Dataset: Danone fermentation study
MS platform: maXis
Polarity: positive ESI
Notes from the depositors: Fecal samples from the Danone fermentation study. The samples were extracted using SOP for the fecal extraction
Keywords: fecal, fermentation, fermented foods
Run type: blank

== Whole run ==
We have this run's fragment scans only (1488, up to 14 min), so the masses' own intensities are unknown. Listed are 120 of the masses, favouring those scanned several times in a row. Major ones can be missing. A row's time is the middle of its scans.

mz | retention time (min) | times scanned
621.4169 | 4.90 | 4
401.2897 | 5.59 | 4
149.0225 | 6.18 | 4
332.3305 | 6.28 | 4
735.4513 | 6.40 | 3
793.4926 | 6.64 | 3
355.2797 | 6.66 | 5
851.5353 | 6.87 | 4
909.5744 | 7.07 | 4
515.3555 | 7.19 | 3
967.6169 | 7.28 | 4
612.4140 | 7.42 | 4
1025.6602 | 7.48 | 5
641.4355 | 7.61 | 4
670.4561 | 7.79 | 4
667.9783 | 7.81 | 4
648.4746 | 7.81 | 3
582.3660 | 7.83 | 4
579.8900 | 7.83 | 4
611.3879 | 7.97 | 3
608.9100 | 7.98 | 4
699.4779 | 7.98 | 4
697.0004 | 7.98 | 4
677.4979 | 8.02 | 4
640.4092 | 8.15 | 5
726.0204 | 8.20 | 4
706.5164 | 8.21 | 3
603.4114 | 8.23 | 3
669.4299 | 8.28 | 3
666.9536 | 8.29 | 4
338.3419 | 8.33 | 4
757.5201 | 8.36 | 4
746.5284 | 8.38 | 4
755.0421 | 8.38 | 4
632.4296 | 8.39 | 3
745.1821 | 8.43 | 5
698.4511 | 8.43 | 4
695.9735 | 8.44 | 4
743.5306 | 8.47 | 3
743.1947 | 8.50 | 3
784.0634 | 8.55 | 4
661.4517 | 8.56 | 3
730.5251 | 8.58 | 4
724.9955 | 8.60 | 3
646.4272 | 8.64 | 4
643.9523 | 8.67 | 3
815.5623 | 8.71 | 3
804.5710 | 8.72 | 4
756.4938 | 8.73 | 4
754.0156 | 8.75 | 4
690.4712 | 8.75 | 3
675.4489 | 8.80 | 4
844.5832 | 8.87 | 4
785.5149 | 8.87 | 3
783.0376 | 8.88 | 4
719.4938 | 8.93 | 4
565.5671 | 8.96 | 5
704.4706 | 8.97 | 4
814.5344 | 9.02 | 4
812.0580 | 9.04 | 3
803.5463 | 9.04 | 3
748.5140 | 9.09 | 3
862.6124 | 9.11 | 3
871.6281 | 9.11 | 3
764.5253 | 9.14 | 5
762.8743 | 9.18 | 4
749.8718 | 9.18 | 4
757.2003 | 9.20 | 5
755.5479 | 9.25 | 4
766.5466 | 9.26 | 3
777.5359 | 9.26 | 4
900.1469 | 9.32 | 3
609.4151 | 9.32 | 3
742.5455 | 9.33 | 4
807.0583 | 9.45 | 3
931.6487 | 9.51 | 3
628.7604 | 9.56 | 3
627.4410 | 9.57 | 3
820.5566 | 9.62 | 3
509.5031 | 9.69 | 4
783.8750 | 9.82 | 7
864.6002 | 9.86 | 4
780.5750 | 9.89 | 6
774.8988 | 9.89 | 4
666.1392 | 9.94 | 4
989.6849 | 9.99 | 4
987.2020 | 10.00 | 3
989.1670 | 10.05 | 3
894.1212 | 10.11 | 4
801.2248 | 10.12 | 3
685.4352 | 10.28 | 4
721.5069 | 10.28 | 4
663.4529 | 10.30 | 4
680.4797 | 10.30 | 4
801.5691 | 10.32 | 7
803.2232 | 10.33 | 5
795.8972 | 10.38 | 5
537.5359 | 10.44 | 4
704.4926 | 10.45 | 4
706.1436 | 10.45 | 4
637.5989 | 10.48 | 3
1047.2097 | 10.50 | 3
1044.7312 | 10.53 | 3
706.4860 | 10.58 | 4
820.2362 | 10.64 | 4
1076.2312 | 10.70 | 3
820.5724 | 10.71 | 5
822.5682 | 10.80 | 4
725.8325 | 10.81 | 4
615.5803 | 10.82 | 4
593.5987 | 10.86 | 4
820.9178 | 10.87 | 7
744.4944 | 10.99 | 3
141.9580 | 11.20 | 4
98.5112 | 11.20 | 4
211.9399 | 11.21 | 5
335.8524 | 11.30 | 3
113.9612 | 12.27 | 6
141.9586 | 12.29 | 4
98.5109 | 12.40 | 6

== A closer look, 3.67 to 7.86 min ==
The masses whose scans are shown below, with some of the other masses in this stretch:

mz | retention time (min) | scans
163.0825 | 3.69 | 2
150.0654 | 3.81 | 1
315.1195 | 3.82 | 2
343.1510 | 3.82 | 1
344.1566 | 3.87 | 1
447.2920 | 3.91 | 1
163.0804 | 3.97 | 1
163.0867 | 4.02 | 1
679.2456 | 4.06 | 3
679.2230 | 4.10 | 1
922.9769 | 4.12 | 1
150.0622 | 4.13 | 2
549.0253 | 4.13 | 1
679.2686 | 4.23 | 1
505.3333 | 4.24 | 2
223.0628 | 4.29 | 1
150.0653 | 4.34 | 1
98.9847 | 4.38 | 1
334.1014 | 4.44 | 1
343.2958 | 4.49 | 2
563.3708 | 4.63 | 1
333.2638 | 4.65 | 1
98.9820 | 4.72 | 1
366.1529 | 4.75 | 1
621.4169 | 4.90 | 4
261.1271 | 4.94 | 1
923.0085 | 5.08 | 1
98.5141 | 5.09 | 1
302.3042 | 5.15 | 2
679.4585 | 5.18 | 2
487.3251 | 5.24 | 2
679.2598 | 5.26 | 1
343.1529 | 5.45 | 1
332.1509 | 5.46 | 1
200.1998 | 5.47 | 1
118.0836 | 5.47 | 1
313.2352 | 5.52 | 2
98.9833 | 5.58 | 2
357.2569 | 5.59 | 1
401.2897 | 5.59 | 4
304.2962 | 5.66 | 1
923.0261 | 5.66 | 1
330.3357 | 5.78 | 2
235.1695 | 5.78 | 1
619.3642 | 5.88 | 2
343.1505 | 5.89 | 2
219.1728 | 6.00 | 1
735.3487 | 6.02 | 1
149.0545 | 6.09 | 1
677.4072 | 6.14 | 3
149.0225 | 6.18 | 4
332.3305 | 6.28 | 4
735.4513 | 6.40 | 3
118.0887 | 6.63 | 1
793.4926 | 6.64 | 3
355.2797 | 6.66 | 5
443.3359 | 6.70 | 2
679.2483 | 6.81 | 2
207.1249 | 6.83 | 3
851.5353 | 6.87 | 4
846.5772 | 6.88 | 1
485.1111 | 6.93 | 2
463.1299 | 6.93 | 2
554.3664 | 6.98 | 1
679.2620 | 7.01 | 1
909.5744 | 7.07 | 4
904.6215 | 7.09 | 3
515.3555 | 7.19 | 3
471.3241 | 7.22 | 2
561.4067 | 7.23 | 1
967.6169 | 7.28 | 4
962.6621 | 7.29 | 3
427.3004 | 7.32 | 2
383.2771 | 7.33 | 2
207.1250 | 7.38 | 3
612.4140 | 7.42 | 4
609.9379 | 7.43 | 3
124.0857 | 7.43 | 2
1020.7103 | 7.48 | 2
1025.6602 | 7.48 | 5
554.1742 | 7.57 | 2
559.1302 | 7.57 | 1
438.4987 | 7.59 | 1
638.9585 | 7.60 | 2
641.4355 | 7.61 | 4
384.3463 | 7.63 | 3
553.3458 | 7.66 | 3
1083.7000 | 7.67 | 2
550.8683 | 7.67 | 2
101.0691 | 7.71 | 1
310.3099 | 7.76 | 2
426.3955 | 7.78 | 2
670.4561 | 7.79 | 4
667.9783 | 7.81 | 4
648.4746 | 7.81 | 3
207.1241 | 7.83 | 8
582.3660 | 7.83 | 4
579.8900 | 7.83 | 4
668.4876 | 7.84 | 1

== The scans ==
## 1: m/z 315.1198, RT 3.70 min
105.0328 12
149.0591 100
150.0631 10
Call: Formula candidates: C13H19N2O7+ 0.09. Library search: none.

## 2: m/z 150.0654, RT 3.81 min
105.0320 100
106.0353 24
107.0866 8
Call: Tentative composition C6H13O2S+. The selected precursor is its M+1 isotope peak.

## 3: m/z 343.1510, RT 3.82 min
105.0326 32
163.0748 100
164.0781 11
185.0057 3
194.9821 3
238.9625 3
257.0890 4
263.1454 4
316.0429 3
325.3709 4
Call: Formula candidates: C16H27N2O2S2+ 0.11. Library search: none.

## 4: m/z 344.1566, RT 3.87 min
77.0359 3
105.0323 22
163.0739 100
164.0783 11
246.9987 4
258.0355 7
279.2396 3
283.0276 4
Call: Tentative composition C20H23O5+. The selected precursor is its M+1 isotope peak.

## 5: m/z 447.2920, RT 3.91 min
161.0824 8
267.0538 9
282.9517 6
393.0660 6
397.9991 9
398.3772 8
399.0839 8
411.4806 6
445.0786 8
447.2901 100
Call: Tentative composition C21H44NaO8+. Another ion of the same compound would help confirm this.

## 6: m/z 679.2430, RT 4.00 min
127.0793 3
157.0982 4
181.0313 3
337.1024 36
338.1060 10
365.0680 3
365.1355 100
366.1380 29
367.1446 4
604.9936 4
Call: Tentative composition C35H35N8O5S+. A better scan would help confirm this. Confidence 0.65.
Candidates for C35H34N8O5S [M+H]+, with the chance of each:
  [C-]#[N+]C(=Cc1cc2c(s1)-c1ccc(N(C)CCOC(=O)NCc3ccc(COc4nc(N)nc5nc[nH]c45)cc3)cc1C2(C)C)C(=O)OC, p=0.13
  COC(=O)C(C#N)=Cc1cc2c(s1)-c1ccc(N(C)CCOC(=O)NCc3ccc(COc4nc(N)nc5nc[nH]c45)cc3)cc1C2(C)C, p=0.06
  not listed, p=0.81

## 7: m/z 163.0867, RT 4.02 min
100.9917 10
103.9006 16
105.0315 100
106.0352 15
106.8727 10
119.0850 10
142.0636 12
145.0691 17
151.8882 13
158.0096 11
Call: Tentative composition C9H11N2O+. A better scan would help confirm this.

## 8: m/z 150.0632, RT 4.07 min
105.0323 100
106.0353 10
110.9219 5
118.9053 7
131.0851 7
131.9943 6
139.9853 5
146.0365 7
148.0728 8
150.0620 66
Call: Composition C9H9O2+; not identified further. The selected precursor is its M+1 isotope peak.

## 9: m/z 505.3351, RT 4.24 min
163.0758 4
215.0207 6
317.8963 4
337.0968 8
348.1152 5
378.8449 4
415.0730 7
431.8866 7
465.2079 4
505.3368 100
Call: Tentative composition C24H50NaO9+. Another ion of the same compound would help confirm this.

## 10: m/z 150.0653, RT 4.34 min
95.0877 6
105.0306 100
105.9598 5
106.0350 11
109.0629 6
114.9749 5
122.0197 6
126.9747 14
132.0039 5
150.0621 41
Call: Tentative composition C7H8N3O+. A better scan would help confirm this.

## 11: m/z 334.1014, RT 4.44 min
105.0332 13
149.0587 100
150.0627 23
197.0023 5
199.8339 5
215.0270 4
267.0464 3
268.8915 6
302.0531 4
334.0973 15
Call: Formula candidates: C16H17FN3O2S+ 0.43. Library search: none.

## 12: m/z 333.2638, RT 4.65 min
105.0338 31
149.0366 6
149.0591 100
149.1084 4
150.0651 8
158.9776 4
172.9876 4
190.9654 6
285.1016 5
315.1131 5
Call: Tentative composition C18H37O5+. A better scan would help confirm this.

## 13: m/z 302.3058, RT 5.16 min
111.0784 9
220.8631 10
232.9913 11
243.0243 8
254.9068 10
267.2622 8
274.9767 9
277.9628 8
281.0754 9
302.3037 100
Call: Tentative composition C18H40NO2+.

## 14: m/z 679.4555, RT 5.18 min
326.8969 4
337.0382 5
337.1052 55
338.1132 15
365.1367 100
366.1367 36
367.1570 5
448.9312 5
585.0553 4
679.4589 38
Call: Tentative composition C33H68NaO12+. Another ion of the same compound would help confirm this.

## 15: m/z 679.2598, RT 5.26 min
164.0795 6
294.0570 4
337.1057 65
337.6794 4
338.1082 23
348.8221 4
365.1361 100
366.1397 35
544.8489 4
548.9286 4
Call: Formula candidates: C33H43O15+ 0.57. Top candidate: [M+H]+ of C33H42O15. Assuming C33H43O15+: fragments: 365.1361 C22H21O5+, 337.1057 C20H17O5+. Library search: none.

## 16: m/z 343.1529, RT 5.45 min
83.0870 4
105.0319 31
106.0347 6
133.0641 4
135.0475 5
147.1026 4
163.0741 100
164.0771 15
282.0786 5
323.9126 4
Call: Composition C20H23O5+; not identified further. A better scan would help confirm this.

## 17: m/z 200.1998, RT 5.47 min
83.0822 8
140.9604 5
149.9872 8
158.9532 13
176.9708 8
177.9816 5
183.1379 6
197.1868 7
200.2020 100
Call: Tentative composition C12H26NO+. A better scan would help confirm this.

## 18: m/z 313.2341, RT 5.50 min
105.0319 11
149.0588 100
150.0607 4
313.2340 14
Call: Tentative composition C16H34NaO4+. Another ion of the same compound would help confirm this.

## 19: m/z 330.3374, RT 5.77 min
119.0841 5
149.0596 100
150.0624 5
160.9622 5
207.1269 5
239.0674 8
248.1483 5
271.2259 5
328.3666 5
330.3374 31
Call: Tentative composition C20H44NO2+. A better scan would help confirm this.

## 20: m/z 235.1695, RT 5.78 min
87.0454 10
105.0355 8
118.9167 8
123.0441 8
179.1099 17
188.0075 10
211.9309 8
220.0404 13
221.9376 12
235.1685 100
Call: Composition C15H23O2+; not identified further. A better scan would help confirm this.

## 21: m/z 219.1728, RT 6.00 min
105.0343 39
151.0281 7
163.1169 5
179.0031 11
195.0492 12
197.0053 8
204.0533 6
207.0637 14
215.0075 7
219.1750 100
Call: Tentative composition C15H23O+. A better scan would help confirm this.

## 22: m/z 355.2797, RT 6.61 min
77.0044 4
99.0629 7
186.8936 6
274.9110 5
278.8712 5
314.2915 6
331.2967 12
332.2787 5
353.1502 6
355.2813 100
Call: Tentative composition C19H40NaO4+. Another ion of the same compound would help confirm this.

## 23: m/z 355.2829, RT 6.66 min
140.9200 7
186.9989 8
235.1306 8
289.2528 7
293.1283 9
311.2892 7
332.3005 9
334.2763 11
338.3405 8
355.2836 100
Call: Tentative composition C21H39O4+. A better scan would help confirm this.

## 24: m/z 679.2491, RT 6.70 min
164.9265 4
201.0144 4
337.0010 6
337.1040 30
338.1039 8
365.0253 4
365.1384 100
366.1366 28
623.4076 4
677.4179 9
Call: Formula candidates: C35H39N2O12+ 0.10. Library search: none.

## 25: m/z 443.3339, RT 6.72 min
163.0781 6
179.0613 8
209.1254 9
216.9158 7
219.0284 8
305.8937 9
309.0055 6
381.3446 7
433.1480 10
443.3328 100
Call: Tentative composition C23H48NaO6+. Another ion of the same compound would help confirm this.

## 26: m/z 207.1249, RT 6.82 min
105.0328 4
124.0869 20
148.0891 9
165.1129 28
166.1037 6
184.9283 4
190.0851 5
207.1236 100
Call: Likely formula C10H14N4O ([M+H]+, ion C10H15N4O+). Confidence 0.82.
Peak assignments:
  105.0328 C7H5O+
  124.0869 C6H10N3+ (C4H5NO lost)
  165.1129 C8H13N4+ (C2H2O lost)
  207.1236 precursor

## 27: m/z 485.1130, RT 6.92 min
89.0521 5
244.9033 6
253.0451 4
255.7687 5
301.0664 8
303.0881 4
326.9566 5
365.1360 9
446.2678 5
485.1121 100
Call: Tentative composition C23H21F3N2NaO3S+. Another ion of the same compound would help confirm this.

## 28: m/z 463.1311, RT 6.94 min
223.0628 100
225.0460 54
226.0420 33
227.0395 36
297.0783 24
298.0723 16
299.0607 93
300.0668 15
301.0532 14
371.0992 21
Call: Likely siloxane background ion. Confidence 0.86.

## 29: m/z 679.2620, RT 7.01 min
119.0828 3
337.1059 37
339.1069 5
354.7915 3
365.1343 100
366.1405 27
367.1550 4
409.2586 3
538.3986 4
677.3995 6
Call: Formula candidates: C37H40N2NaO9+ 0.10. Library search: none.

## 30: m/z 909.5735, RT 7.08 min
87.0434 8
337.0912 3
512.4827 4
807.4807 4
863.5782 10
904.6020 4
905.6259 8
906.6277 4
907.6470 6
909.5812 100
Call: By mass alone: 87.0434 C4H7O2+. No formula scored well. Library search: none.

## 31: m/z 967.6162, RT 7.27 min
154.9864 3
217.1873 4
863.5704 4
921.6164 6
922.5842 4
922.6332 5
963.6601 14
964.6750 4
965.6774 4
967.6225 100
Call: No formula scored well. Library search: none.

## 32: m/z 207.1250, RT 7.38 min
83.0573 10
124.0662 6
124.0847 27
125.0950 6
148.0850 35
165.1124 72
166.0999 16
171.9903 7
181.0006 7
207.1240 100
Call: Tentative composition C10H15N4O+. A better scan would help confirm this.

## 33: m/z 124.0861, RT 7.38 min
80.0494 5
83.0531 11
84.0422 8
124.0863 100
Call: Tentative composition C6H10N3+. A better scan would help confirm this.

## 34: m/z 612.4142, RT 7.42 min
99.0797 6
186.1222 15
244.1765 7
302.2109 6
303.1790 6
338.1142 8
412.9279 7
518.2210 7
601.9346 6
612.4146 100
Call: No formula scored well. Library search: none.

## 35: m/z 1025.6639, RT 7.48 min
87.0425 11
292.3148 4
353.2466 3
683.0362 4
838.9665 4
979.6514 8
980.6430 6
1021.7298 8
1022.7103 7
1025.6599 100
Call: Precursor loses CH3NO to 980.6430. No formula scored well. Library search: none.

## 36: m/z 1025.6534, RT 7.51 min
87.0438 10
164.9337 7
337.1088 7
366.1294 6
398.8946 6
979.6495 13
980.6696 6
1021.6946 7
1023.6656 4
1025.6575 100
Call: Precursor loses CH2O2 to 979.6495. By mass alone: 87.0438 C4H7O2+. No formula scored well. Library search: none.

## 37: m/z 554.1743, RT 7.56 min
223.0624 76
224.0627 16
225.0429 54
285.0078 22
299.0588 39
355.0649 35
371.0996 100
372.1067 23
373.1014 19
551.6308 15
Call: Likely siloxane background ion. Confidence 0.95.

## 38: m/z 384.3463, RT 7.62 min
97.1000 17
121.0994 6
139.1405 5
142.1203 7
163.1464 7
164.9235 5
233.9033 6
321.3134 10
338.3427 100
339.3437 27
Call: Likely formula C23H45NO3 ([M+H]+, ion C23H46NO3+). Confidence 0.79.
Peak assignments:
  321.3134 C22H41O+ (CH5NO2 lost)
  338.3427 C22H44NO+ (CH2O2 lost)

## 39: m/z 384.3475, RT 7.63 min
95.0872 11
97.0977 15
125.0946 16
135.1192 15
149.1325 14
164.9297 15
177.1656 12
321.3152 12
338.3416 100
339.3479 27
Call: Composition C23H46NO3+; not identified further.

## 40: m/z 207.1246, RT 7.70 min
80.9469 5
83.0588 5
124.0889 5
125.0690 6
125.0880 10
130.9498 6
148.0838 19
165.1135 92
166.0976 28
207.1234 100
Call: Composition C10H15N4O+; not identified further. A better scan would help confirm this. Confidence 0.97.
Peak assignments:
  165.1135 C8H13N4+ (C2H2O lost)
  166.0976 C8H12N3O+ (C2H3N lost)
  207.1234 precursor

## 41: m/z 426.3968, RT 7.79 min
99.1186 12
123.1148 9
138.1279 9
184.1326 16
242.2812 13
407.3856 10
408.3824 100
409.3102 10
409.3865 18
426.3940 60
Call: Tentative composition C26H52NO3+. A better scan would help confirm this. Confidence 0.73.
Peak assignments:
  138.1279 C9H16N+
  184.1326 C10H18NO2+
  408.3824 C26H50NO2+ (H2O lost)
  426.3940 precursor

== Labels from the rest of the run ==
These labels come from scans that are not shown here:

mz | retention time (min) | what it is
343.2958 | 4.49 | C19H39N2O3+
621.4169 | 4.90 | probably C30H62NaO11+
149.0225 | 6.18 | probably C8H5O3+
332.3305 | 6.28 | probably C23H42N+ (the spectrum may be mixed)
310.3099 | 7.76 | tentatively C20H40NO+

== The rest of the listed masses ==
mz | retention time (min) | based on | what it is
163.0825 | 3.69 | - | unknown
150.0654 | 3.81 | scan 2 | perhaps an isotope peak of C6H13O2S+
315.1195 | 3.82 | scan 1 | unknown
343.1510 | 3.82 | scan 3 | unknown
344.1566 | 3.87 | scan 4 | perhaps an isotope peak of C20H23O5+
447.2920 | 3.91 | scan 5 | tentatively C21H44NaO8+
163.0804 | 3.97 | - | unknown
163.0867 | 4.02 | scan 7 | tentatively C9H11N2O+
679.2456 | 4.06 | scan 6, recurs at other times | tentatively C35H35N8O5S+ (perhaps background, or a peak's tail)
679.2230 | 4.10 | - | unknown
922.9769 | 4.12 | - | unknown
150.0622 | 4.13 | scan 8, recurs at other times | perhaps an isotope peak of C9H9O2+ (perhaps background, or a peak's tail)
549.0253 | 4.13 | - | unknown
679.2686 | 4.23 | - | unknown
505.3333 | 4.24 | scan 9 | tentatively C24H50NaO9+
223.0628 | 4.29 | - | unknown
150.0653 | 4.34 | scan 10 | tentatively C7H8N3O+
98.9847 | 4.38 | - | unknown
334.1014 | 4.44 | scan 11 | unknown
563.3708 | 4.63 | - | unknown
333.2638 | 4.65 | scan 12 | tentatively C18H37O5+
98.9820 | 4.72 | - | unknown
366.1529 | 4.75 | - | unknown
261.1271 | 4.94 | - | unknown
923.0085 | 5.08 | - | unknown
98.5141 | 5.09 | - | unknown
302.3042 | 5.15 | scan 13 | tentatively C18H40NO2+
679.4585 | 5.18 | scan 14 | tentatively C33H68NaO12+
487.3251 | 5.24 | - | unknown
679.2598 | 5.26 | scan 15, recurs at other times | unknown (perhaps background, or a peak's tail)
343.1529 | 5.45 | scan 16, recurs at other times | probably C20H23O5+ (perhaps background, or a peak's tail)
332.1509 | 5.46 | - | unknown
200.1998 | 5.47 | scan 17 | tentatively C12H26NO+
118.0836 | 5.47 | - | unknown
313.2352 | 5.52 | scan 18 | tentatively C16H34NaO4+
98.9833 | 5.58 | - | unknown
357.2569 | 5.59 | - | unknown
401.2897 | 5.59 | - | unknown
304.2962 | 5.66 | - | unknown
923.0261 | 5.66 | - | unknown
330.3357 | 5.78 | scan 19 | tentatively C20H44NO2+
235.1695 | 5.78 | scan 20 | probably C15H23O2+
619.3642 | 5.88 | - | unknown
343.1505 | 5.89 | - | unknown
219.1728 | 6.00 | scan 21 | tentatively C15H23O+
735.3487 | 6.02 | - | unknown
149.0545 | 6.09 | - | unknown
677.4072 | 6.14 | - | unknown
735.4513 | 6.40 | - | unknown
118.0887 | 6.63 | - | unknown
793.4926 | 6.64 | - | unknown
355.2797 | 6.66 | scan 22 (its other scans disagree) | tentatively C19H40NaO4+
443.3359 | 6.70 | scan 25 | tentatively C23H48NaO6+
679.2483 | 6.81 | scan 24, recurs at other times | unknown (perhaps background, or a peak's tail)
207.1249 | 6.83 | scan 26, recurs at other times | probably C10H14N4O [M+H]+ (perhaps background, or a peak's tail)
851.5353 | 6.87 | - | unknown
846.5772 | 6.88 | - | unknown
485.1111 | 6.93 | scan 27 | tentatively C23H21F3N2NaO3S+
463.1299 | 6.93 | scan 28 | probably a siloxane background ion
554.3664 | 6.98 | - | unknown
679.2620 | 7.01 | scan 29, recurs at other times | unknown (perhaps background, or a peak's tail)
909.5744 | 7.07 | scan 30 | unknown
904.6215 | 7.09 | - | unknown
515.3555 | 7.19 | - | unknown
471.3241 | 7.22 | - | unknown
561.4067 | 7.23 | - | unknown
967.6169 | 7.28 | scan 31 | unknown
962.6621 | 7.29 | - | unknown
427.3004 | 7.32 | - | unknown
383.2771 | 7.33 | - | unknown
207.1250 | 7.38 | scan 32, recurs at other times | tentatively C10H15N4O+ (perhaps background, or a peak's tail)
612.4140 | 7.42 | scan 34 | unknown
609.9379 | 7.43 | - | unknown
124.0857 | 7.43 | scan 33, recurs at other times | tentatively C6H10N3+ (perhaps background, or a peak's tail)
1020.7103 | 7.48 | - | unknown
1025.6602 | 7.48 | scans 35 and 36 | unknown
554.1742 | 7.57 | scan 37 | probably a siloxane background ion
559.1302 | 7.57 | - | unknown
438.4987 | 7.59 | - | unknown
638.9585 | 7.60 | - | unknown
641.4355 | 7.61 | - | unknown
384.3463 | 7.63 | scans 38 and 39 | probably C23H45NO3 [M+H]+
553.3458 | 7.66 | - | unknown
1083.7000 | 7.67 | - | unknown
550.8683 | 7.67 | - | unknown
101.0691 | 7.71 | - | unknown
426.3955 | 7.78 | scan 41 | tentatively C26H52NO3+
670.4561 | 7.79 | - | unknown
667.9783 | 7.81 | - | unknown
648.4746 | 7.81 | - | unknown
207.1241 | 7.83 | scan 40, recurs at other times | probably C10H15N4O+ (perhaps background, or a peak's tail)
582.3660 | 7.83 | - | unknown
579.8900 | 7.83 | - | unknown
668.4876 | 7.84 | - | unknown